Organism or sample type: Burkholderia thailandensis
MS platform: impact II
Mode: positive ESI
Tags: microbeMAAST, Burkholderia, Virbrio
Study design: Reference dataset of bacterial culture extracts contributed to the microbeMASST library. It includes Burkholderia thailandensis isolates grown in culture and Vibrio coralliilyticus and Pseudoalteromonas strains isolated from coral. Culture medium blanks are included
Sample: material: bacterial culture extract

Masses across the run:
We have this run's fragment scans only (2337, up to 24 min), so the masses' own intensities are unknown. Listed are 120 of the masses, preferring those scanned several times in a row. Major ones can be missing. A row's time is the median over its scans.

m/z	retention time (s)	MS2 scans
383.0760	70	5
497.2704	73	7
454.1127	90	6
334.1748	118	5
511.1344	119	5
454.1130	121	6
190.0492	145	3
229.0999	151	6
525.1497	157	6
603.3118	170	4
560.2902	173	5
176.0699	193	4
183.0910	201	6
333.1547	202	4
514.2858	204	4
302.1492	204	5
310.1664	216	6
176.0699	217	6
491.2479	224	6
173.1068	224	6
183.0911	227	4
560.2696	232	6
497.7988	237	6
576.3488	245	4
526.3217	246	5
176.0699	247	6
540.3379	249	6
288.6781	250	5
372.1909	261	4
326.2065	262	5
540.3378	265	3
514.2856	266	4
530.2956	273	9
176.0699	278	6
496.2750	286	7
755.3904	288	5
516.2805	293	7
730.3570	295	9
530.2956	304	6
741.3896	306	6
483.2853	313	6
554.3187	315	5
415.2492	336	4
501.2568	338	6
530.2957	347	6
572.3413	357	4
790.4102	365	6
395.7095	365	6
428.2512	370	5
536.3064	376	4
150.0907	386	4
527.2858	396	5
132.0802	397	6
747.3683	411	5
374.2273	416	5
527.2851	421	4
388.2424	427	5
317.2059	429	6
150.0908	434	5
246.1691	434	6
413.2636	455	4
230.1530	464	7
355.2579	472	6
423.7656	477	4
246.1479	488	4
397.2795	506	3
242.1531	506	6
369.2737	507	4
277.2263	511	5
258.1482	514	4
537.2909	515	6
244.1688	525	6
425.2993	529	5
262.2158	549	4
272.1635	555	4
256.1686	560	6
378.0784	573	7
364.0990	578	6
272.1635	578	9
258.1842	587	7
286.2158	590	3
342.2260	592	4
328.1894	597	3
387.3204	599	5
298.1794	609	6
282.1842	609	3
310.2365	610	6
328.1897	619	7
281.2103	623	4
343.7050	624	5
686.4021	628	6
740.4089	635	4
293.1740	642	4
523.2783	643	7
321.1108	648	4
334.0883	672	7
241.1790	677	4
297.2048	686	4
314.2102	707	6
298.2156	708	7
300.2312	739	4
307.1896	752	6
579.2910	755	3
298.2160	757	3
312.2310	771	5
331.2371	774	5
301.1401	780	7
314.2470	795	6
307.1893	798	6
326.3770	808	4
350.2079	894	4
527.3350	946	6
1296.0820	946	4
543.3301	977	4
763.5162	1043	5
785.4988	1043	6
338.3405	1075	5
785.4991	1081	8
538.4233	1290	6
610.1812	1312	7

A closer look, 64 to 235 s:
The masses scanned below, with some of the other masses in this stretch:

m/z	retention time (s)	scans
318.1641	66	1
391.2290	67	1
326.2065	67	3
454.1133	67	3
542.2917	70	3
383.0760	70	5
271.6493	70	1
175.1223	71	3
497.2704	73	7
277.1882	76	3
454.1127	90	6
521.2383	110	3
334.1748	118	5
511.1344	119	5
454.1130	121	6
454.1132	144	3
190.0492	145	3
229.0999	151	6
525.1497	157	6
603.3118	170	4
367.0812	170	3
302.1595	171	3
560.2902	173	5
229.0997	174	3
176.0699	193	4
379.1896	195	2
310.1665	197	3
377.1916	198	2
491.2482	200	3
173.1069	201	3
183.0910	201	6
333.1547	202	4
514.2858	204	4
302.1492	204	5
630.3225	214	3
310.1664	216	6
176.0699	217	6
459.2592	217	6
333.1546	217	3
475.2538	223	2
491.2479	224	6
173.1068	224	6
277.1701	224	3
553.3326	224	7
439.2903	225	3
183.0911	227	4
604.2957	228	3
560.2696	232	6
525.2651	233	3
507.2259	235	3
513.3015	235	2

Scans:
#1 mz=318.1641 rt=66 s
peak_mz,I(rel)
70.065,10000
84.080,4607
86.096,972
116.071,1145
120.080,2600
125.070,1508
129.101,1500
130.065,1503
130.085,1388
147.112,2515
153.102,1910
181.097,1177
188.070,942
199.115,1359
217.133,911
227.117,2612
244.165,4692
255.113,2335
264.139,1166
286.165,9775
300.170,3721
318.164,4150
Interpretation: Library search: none. Formula: undetermined. Small ions: 153.102 C8H13N2O+, 147.112 C6H15N2O2+, 130.085 C6H12NO2+, 130.065 C9H8N+, 129.101 C6H13N2O+, 125.070 C6H9N2O+, 120.080 C8H10N+, 86.096 C5H12N+, 84.080 C5H10N+, 70.065 C4H8N+. Possible markers: 130.065 (indole methylene), 120.080 (phenylalanine immonium), 84.080 (lysine or pipecolate immonium).

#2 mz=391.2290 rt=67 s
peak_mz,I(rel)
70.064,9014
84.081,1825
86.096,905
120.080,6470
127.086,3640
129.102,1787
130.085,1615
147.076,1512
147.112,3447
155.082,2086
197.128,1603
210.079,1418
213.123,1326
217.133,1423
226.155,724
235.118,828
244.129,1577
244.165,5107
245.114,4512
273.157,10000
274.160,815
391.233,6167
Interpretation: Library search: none. Candidate ion formulas, none certain: C15H31N6O6+ 0.28. Small ions: 147.112 C6H15N2O2+, 147.076 C5H11N2O3+, 130.085 C6H12NO2+, 129.102 C6H13N2O+, 127.086 C6H11N2O+, 120.080 C8H10N+, 86.096 C5H12N+, 84.081 C5H10N+, 70.064 C4H8N+. Possible markers: 120.080 (phenylalanine immonium), 84.081 (lysine or pipecolate immonium), 70.064 (proline immonium).

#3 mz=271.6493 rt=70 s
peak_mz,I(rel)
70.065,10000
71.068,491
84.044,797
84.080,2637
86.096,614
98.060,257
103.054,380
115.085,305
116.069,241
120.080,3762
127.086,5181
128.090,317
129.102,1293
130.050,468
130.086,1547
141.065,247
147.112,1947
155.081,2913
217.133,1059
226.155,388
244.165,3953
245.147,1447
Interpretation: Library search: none. Formula: undetermined. Small ions: 70.065 C4H8N+. Possible markers: 70.065 (proline immonium).

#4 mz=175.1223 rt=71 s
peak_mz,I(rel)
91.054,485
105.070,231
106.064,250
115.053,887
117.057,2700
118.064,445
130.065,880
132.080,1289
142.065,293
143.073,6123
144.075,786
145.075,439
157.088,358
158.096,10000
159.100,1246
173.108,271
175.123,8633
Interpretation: C11H15N2+; most likely C11H14N2 as [M+H]+. No structure assigned. Estimated probability 0.98. Likely class: Indoles and derivatives.
Candidates for C11H14N2 [M+H]+, with the chance of each: 34% CC(N)Cc1c[nH]c2ccccc12; 3% 1-(1-methylindol-2-yl)ethanamine, CC(N)c1cc2ccccc2n1C; 63% not listed
Assigned peaks: 175.123 = C11H15N2+ (precursor); 158.096 = C11H12N+ (NH3 lost); 143.073 = C10H9N+•; 132.080 = C9H10N+ (C2H5N lost); 130.065 = C9H8N+ (C2H7N lost); 118.064 = C8H8N+ (C3H7N lost); 117.057 = C8H7N+•; 115.053 = C9H7+ (C2H8N2 lost); 91.054 = C7H7+ (C4H8N2 lost)

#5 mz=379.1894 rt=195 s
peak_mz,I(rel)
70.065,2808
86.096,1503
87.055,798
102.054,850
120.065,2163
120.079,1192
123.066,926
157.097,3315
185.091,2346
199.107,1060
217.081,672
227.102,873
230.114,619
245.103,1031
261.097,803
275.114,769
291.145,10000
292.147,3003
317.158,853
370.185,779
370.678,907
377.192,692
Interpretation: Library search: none. Formula: undetermined. Small ions: 157.097 C7H13N2O2+, 123.066 C5H7N4+, 120.065 C4H10NO3+, 102.054 C4H8NO2+, 87.055 C3H7N2O+, 86.096 C5H12N+, 70.065 C4H8N+. Possible markers: 86.096 (leucine or isoleucine immonium), 70.065 (proline immonium).

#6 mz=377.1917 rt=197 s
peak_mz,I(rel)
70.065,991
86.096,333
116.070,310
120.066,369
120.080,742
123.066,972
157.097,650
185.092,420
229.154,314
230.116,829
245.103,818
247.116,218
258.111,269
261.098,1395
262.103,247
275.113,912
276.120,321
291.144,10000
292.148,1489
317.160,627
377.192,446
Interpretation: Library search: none. Candidate ion formulas, none certain: C17H25N6O4+ 0.15. Small ions: 157.097 C7H13N2O2+, 123.066 C5H7N4+, 120.080 C8H10N+, 70.065 C4H8N+.

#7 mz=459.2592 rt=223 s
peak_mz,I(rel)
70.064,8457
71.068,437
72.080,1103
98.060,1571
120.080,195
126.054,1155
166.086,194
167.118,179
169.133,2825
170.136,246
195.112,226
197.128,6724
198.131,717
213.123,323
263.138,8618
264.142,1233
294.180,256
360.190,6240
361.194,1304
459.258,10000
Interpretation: C24H35N4O5+; most likely C24H34N4O5 as [M+H]+. No structure assigned. Estimated probability 1.00.
Candidates for C24H34N4O5 [M+H]+, with the chance of each: 22% CC(C)C(N)C(=O)N1CCCC1C(=O)N1CCCC1C(=O)NC(Cc1ccccc1)C(=O)O (in silico); 78% not listed
Assigned peaks: 459.258 = C24H35N4O5+ (precursor); 360.190 = C19H26N3O4+ (C5H9NO lost); 263.138 = C14H19N2O3+; 197.128 = C10H17N2O2+; 169.133 = C9H17N2O+; 126.054 = C6H8NO2+; 98.060 = C5H8NO+; 72.080 = C4H10N+; 70.064 = C4H8N+

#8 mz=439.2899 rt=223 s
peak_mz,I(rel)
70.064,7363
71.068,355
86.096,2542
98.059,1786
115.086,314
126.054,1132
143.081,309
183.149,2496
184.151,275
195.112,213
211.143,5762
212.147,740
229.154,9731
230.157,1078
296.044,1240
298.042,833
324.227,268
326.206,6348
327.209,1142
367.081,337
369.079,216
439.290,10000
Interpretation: C22H39N4O5+; most likely C22H38N4O5 as [M+H]+. No structure assigned. Estimated probability 1.00.
Candidates for C22H38N4O5 [M+H]+, with the chance of each: 4% CCC(C)C(N)C(=O)N1CCCC1C(=O)N1CCCC1C(=O)NC(C(=O)O)C(C)CC (in silico); 4% CC(C)CC(N)C(=O)N1CCCC1C(=O)N1CCCC1C(=O)NC(CC(C)C)C(=O)O; 3% CCC(C)C(NC(=O)C1CCCN1C(=O)C1CCCN1C(=O)C(N)CC(C)C)C(=O)O (in silico); 89% not listed
Assigned peaks: 439.290 = C22H39N4O5+ (precursor); 326.206 = C16H28N3O4+; 229.154 = C11H21N2O3+; 211.143 = C11H19N2O2+; 183.149 = C10H19N2O+; 126.054 = C6H8NO2+; 98.059 = C5H8NO+; 86.096 = C5H12N+; 70.064 = C4H8N+

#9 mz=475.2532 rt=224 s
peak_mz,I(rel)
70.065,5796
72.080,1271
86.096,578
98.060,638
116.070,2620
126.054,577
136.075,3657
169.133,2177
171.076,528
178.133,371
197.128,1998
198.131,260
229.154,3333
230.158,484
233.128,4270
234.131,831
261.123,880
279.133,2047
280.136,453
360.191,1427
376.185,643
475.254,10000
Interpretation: C24H35N4O6+; most likely C24H34N4O6 as [M+H]+. No structure assigned. Estimated probability 0.99.
Candidates for C24H34N4O6 [M+H]+, with the chance of each: 19% CC(C)C(N)C(=O)N1CCCC1C(=O)NC(Cc1ccc(O)cc1)C(=O)N1CCCC1C(=O)O (in silico); 81% not listed
Assigned peaks: 475.254 = C24H35N4O6+ (precursor); 376.185 = C19H26N3O5+ (C5H9NO lost); 360.191 = C19H26N3O4+; 279.133 = C14H19N2O4+; 261.123 = C14H17N2O3+; 233.128 = C13H17N2O2+; 229.154 = C11H21N2O3+; 197.128 = C10H17N2O2+; 178.133 = C10H16N3+; 171.076 = C7H11N2O3+; 169.133 = C9H17N2O+; 136.075 = C8H10NO+; 126.054 = C6H8NO2+; 116.070 = C5H10NO2+; 98.060 = C5H8NO+; 86.096 = C5H12N+; 72.080 = C4H10N+; 70.065 = C4H8N+

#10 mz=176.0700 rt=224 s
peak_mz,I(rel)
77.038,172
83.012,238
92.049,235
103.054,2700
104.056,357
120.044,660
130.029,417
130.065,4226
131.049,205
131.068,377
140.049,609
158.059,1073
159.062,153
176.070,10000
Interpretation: C10H10NO2+; most likely C10H9NO2 as [M+H]+. No structure assigned. Estimated probability 1.00. Likely class: Quinolines and derivatives.
Candidates for C10H9NO2 [M+H]+, with the chance of each: 35% 4-hydroxy-3-methyl-1H-quinolin-2-one, Cc1c(O)c2ccccc2[nH]c1=O; 3% 7-hydroxy-8-methyl-1H-quinolin-2-one, Cc1c(O)ccc2ccc(=O)[nH]c12; 62% not listed
Assigned peaks: 176.070 = C10H10NO2+ (precursor); 158.059 = C10H8NO+ (H2O lost); 140.049 = C10H6N+ (2 H2O lost); 131.049 = C9H7O+ (CH3NO lost); 130.065 = C9H8N+ (CH2O2 lost); 120.044 = C7H6NO+ (C3H4O lost); 103.054 = C8H7+ (C2H3NO2 lost); 92.049 = C6H6N+ (C4H4O2 lost); 83.012 = C4H3O2+ (C6H7N lost); 77.038 = C6H5+ (C4H5NO2 lost)

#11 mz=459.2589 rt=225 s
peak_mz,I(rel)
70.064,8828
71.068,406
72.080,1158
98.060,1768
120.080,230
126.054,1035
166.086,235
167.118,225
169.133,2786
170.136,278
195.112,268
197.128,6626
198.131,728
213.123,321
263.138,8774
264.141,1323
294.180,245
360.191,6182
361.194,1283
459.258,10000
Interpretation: C24H35N4O5+; most likely C24H34N4O5 as [M+H]+. No structure assigned. Estimated probability 1.00.
Candidates for C24H34N4O5 [M+H]+, with the chance of each: 22% CC(C)C(N)C(=O)N1CCCC1C(=O)N1CCCC1C(=O)NC(Cc1ccccc1)C(=O)O (in silico); 78% not listed
Assigned peaks: 360.191 = C19H26N3O4+ (C5H9NO lost); 263.138 = C14H19N2O3+; 197.128 = C10H17N2O2+; 169.133 = C9H17N2O+; 126.054 = C6H8NO2+; 98.060 = C5H8NO+; 72.080 = C4H10N+; 70.064 = C4H8N+

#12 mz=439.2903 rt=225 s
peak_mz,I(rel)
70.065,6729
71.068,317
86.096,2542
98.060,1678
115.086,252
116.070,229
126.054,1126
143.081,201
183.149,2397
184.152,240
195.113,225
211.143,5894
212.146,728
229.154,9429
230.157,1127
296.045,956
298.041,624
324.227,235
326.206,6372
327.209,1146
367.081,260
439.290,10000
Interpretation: C22H39N4O5+; most likely C22H38N4O5 as [M+H]+. No structure assigned. Estimated probability 1.00. Likely class: Polypeptides.
Candidates for C22H38N4O5 [M+H]+, with the chance of each: 4% CCC(C)C(N)C(=O)N1CCCC1C(=O)N1CCCC1C(=O)NC(C(=O)O)C(C)CC (in silico); 4% CC(C)CC(N)C(=O)N1CCCC1C(=O)N1CCCC1C(=O)NC(CC(C)C)C(=O)O; 3% CCC(C)C(NC(=O)C1CCCN1C(=O)C1CCCN1C(=O)C(N)CC(C)C)C(=O)O (in silico); 89% not listed
Assigned peaks: 439.290 = C22H39N4O5+ (precursor); 326.206 = C16H28N3O4+; 229.154 = C11H21N2O3+; 211.143 = C11H19N2O2+; 183.149 = C10H19N2O+; 126.054 = C6H8NO2+; 98.060 = C5H8NO+; 86.096 = C5H12N+; 70.065 = C4H8N+

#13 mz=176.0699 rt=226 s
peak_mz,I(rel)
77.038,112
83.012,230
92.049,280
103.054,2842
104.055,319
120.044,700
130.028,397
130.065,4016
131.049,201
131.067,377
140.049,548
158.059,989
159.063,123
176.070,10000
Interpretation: C10H10NO2+; most likely C10H9NO2 as [M+H]+. No structure assigned. Estimated probability 1.00. Likely class: Quinolines and derivatives.
Candidates for C10H9NO2 [M+H]+, with the chance of each: 35% 4-hydroxy-3-methyl-1H-quinolin-2-one, Cc1c(O)c2ccccc2[nH]c1=O; 3% 7-hydroxy-8-methyl-1H-quinolin-2-one, Cc1c(O)ccc2ccc(=O)[nH]c12; 62% not listed
Assigned peaks: 176.070 = C10H10NO2+ (precursor); 158.059 = C10H8NO+ (H2O lost); 140.049 = C10H6N+ (2 H2O lost); 131.049 = C9H7O+ (CH3NO lost); 130.065 = C9H8N+ (CH2O2 lost); 120.044 = C7H6NO+ (C3H4O lost); 103.054 = C8H7+ (C2H3NO2 lost); 92.049 = C6H6N+ (C4H4O2 lost); 83.012 = C4H3O2+ (C6H7N lost)

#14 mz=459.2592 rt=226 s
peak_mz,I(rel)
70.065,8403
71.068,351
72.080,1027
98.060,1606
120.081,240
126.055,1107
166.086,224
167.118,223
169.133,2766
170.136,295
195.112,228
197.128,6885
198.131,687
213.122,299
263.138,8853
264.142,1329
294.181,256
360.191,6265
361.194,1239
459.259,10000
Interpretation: C24H35N4O5+; most likely C24H34N4O5 as [M+H]+. No structure assigned. Estimated probability 1.00. Likely class: Polypeptides.
Candidates for C24H34N4O5 [M+H]+, with the chance of each: 22% CC(C)C(N)C(=O)N1CCCC1C(=O)N1CCCC1C(=O)NC(Cc1ccccc1)C(=O)O (in silico); 78% not listed
Assigned peaks: 360.191 = C19H26N3O4+ (C5H9NO lost); 263.138 = C14H19N2O3+; 197.128 = C10H17N2O2+; 169.133 = C9H17N2O+; 126.055 = C6H8NO2+; 98.060 = C5H8NO+; 72.080 = C4H10N+; 70.065 = C4H8N+

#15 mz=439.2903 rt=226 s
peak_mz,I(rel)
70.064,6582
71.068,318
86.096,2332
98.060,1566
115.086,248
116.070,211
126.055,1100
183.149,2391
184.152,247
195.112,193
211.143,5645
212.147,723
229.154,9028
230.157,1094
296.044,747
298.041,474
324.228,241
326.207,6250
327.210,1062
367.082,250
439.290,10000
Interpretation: C22H39N4O5+; most likely C22H38N4O5 as [M+H]+. No structure assigned. Estimated probability 1.00. Likely class: Polypeptides.
Candidates for C22H38N4O5 [M+H]+, with the chance of each: 4% CCC(C)C(N)C(=O)N1CCCC1C(=O)N1CCCC1C(=O)NC(C(=O)O)C(C)CC (in silico); 4% CC(C)CC(N)C(=O)N1CCCC1C(=O)N1CCCC1C(=O)NC(CC(C)C)C(=O)O; 3% CCC(C)C(NC(=O)C1CCCN1C(=O)C1CCCN1C(=O)C(N)CC(C)C)C(=O)O (in silico); 89% not listed
Assigned peaks: 439.290 = C22H39N4O5+ (precursor); 326.207 = C16H28N3O4+; 229.154 = C11H21N2O3+; 211.143 = C11H19N2O2+; 183.149 = C10H19N2O+; 126.055 = C6H8NO2+; 98.060 = C5H8NO+; 86.096 = C5H12N+; 70.064 = C4H8N+

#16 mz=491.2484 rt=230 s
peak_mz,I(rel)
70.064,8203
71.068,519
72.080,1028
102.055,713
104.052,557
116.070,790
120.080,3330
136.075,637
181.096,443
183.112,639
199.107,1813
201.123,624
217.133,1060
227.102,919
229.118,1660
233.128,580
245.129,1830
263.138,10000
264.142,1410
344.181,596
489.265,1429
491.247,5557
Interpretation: C24H35N4O7+; most likely C24H34N4O7 as [M+H]+. No structure assigned. Estimated probability 0.92.
Candidates for C24H34N4O7 [M+H]+, with the chance of each: 8% CC(C)C(NC(=O)C(CCC(=O)O)NC(=O)C1CCCN1C(=O)C(N)Cc1ccccc1)C(=O)O (in silico); 5% CC(C)C(N)C(=O)NC(CCC(=O)O)C(=O)N1CCCC1C(=O)NC(Cc1ccccc1)C(=O)O (in silico); 87% not listed
Assigned peaks: 491.247 = C24H35N4O7+ (precursor); 344.181 = C15H26N3O6+; 263.138 = C14H19N2O3+; 233.128 = C13H17N2O2+; 229.118 = C10H17N2O4+; 227.102 = C10H15N2O4+; 217.133 = C13H17N2O+; 201.123 = C9H17N2O3+; 199.107 = C9H15N2O3+; 183.112 = C9H15N2O2+; 181.096 = C9H13N2O2+; 136.075 = C8H10NO+; 120.080 = C8H10N+; 116.070 = C5H10NO2+; 102.055 = C4H8NO2+; 72.080 = C4H10N+; 70.064 = C4H8N+

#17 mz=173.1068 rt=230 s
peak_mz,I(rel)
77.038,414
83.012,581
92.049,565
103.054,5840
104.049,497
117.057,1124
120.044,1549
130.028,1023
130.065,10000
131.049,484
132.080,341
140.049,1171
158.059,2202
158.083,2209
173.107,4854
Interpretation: The ion is C11H13N2+. Estimated probability 0.99.
Assigned peaks: 173.107 = C11H13N2+ (precursor); 158.083 = C10H10N2+•; 130.065 = C9H8N+ (C2H5N lost); 117.057 = C8H7N+•; 104.049 = C7H6N+ (C4H7N lost); 103.054 = C8H7+ (C3H6N2 lost); 92.049 = C6H6N+ (C5H7N lost); 77.038 = C6H5+ (C5H8N2 lost)

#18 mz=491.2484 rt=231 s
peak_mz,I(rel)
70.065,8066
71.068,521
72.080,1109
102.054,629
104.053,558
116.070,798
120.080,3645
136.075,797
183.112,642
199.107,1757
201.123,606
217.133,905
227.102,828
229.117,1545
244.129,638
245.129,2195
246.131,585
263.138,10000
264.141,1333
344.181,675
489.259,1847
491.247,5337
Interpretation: C24H35N4O7+; most likely C24H34N4O7 as [M+H]+. No structure assigned. Estimated probability 0.92.
Candidates for C24H34N4O7 [M+H]+, with the chance of each: 8% CC(C)C(NC(=O)C(CCC(=O)O)NC(=O)C1CCCN1C(=O)C(N)Cc1ccccc1)C(=O)O (in silico); 5% CC(C)C(N)C(=O)NC(CCC(=O)O)C(=O)N1CCCC1C(=O)NC(Cc1ccccc1)C(=O)O (in silico); 87% not listed
Assigned peaks: 491.247 = C24H35N4O7+ (precursor); 344.181 = C15H26N3O6+; 263.138 = C14H19N2O3+; 244.129 = C10H18N3O4+; 229.117 = C10H17N2O4+; 227.102 = C10H15N2O4+; 217.133 = C13H17N2O+; 201.123 = C9H17N2O3+; 199.107 = C9H15N2O3+; 183.112 = C9H15N2O2+; 136.075 = C8H10NO+; 120.080 = C8H10N+; 116.070 = C5H10NO2+; 102.054 = C4H8NO2+; 72.080 = C4H10N+; 70.065 = C4H8N+

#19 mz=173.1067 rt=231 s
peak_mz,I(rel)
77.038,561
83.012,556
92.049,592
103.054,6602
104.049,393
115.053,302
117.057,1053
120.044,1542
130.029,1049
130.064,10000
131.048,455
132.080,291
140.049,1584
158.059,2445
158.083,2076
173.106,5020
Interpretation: The ion is C11H13N2+. Estimated probability 0.99.
Assigned peaks: 173.106 = C11H13N2+ (precursor); 158.083 = C10H10N2+•; 130.064 = C9H8N+ (C2H5N lost); 117.057 = C8H7N+•; 103.054 = C8H7+ (C3H6N2 lost); 92.049 = C6H6N+ (C5H7N lost); 77.038 = C6H5+ (C5H8N2 lost)

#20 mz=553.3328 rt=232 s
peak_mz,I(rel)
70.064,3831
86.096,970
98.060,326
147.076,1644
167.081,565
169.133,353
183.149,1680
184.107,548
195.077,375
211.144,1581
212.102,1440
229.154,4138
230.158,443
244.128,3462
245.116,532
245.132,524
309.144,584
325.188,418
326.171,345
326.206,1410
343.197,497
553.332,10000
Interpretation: C26H45N6O7+; most likely C26H44N6O7 as [M+H]+. No structure assigned. Estimated probability 0.80.
Candidates for C26H44N6O7 [M+H]+, with the chance of each: 20% CC(C)CC(N)C(=O)N1CCCC1C(=O)NC(C(=O)N1CCCC1C(=O)NC(CCC(N)=O)C(=O)O)C(C)C; 80% not listed
Assigned peaks: 553.332 = C26H45N6O7+ (precursor); 326.206 = C16H28N3O4+; 325.188 = C17H27NO5+•; 309.144 = C15H21N2O5+; 245.116 = C15H17O3+; 244.128 = C10H18N3O4+; 229.154 = C11H21N2O3+; 212.102 = C9H14N3O3+; 211.144 = C11H19N2O2+; 184.107 = C8H14N3O2+; 183.149 = C10H19N2O+; 169.133 = C9H17N2O+; 167.081 = C8H11N2O2+; 147.076 = C5H11N2O3+; 98.060 = C5H8NO+; 86.096 = C5H12N+; 70.064 = C4H8N+

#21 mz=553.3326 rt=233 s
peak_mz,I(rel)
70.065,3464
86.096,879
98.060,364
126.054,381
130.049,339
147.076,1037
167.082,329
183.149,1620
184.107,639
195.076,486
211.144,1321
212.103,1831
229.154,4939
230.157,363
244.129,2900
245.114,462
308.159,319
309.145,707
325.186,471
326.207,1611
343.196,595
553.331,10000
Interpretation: C26H45N6O7+; most likely C26H44N6O7 as [M+H]+. No structure assigned. Estimated probability 0.80.
Candidates for C26H44N6O7 [M+H]+, with the chance of each: 20% CC(C)CC(N)C(=O)N1CCCC1C(=O)NC(C(=O)N1CCCC1C(=O)NC(CCC(N)=O)C(=O)O)C(C)C; 80% not listed
Assigned peaks: 553.331 = C26H45N6O7+ (precursor); 343.196 = C15H27N4O5+; 326.207 = C16H28N3O4+; 325.186 = C15H25N4O4+; 308.159 = C15H22N3O4+; 245.114 = C11H13N6O+; 244.129 = C10H18N3O4+; 229.154 = C11H21N2O3+; 212.103 = C9H14N3O3+; 211.144 = C11H19N2O2+; 195.076 = C9H11N2O3+; 184.107 = C8H14N3O2+; 183.149 = C10H19N2O+; 147.076 = C5H11N2O3+; 130.049 = C5H8NO3+; 126.054 = C6H8NO2+; 98.060 = C5H8NO+; 86.096 = C5H12N+; 70.065 = C4H8N+

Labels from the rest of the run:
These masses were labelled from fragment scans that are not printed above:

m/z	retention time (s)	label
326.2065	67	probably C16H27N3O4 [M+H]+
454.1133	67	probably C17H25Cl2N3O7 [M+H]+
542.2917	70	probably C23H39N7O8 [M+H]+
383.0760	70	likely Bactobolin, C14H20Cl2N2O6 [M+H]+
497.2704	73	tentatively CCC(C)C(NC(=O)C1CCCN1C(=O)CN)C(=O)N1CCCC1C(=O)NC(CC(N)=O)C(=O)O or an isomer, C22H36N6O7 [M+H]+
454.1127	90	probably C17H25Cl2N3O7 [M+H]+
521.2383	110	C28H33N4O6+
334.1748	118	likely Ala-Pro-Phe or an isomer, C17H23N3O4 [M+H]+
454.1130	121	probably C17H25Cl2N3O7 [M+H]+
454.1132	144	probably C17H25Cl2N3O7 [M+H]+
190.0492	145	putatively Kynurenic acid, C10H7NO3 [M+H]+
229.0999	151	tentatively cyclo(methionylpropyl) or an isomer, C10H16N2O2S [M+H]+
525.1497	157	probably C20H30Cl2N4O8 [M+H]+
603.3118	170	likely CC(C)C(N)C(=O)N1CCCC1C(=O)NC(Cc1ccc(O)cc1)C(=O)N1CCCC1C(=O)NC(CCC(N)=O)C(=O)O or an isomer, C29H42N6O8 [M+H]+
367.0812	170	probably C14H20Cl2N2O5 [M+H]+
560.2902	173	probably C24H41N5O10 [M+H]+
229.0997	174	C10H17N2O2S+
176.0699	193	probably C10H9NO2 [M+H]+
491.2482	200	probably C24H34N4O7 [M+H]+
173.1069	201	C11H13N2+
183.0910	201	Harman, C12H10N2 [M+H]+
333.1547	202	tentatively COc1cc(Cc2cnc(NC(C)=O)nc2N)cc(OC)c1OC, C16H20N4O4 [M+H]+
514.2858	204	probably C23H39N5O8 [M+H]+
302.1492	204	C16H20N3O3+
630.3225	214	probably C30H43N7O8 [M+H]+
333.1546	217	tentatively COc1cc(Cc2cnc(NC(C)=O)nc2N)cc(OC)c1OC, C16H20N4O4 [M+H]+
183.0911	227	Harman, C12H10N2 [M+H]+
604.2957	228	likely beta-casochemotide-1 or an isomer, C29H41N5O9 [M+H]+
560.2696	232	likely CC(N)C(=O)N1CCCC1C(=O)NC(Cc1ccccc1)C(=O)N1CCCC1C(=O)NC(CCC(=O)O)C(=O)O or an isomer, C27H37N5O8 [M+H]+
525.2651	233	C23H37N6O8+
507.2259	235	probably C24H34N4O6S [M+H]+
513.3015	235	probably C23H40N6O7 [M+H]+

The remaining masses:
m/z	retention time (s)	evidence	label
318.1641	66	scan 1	unknown
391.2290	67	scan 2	unknown
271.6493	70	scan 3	unknown
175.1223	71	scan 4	probably C11H14N2 [M+H]+
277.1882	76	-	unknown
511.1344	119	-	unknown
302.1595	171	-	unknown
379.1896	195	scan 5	unknown
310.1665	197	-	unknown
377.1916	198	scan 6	unknown
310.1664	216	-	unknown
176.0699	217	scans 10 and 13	probably C10H9NO2 [M+H]+
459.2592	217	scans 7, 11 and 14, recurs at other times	probably C24H34N4O5 [M+H]+ (perhaps background, or a peak's tail)
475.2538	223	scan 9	probably C24H34N4O6 [M+H]+
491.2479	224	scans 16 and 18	probably C24H34N4O7 [M+H]+
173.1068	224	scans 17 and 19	C11H13N2+
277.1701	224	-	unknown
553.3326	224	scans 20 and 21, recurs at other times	probably C26H44N6O7 [M+H]+ (perhaps background, or a peak's tail)
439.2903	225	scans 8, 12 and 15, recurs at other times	probably C22H38N4O5 [M+H]+ (perhaps background, or a peak's tail)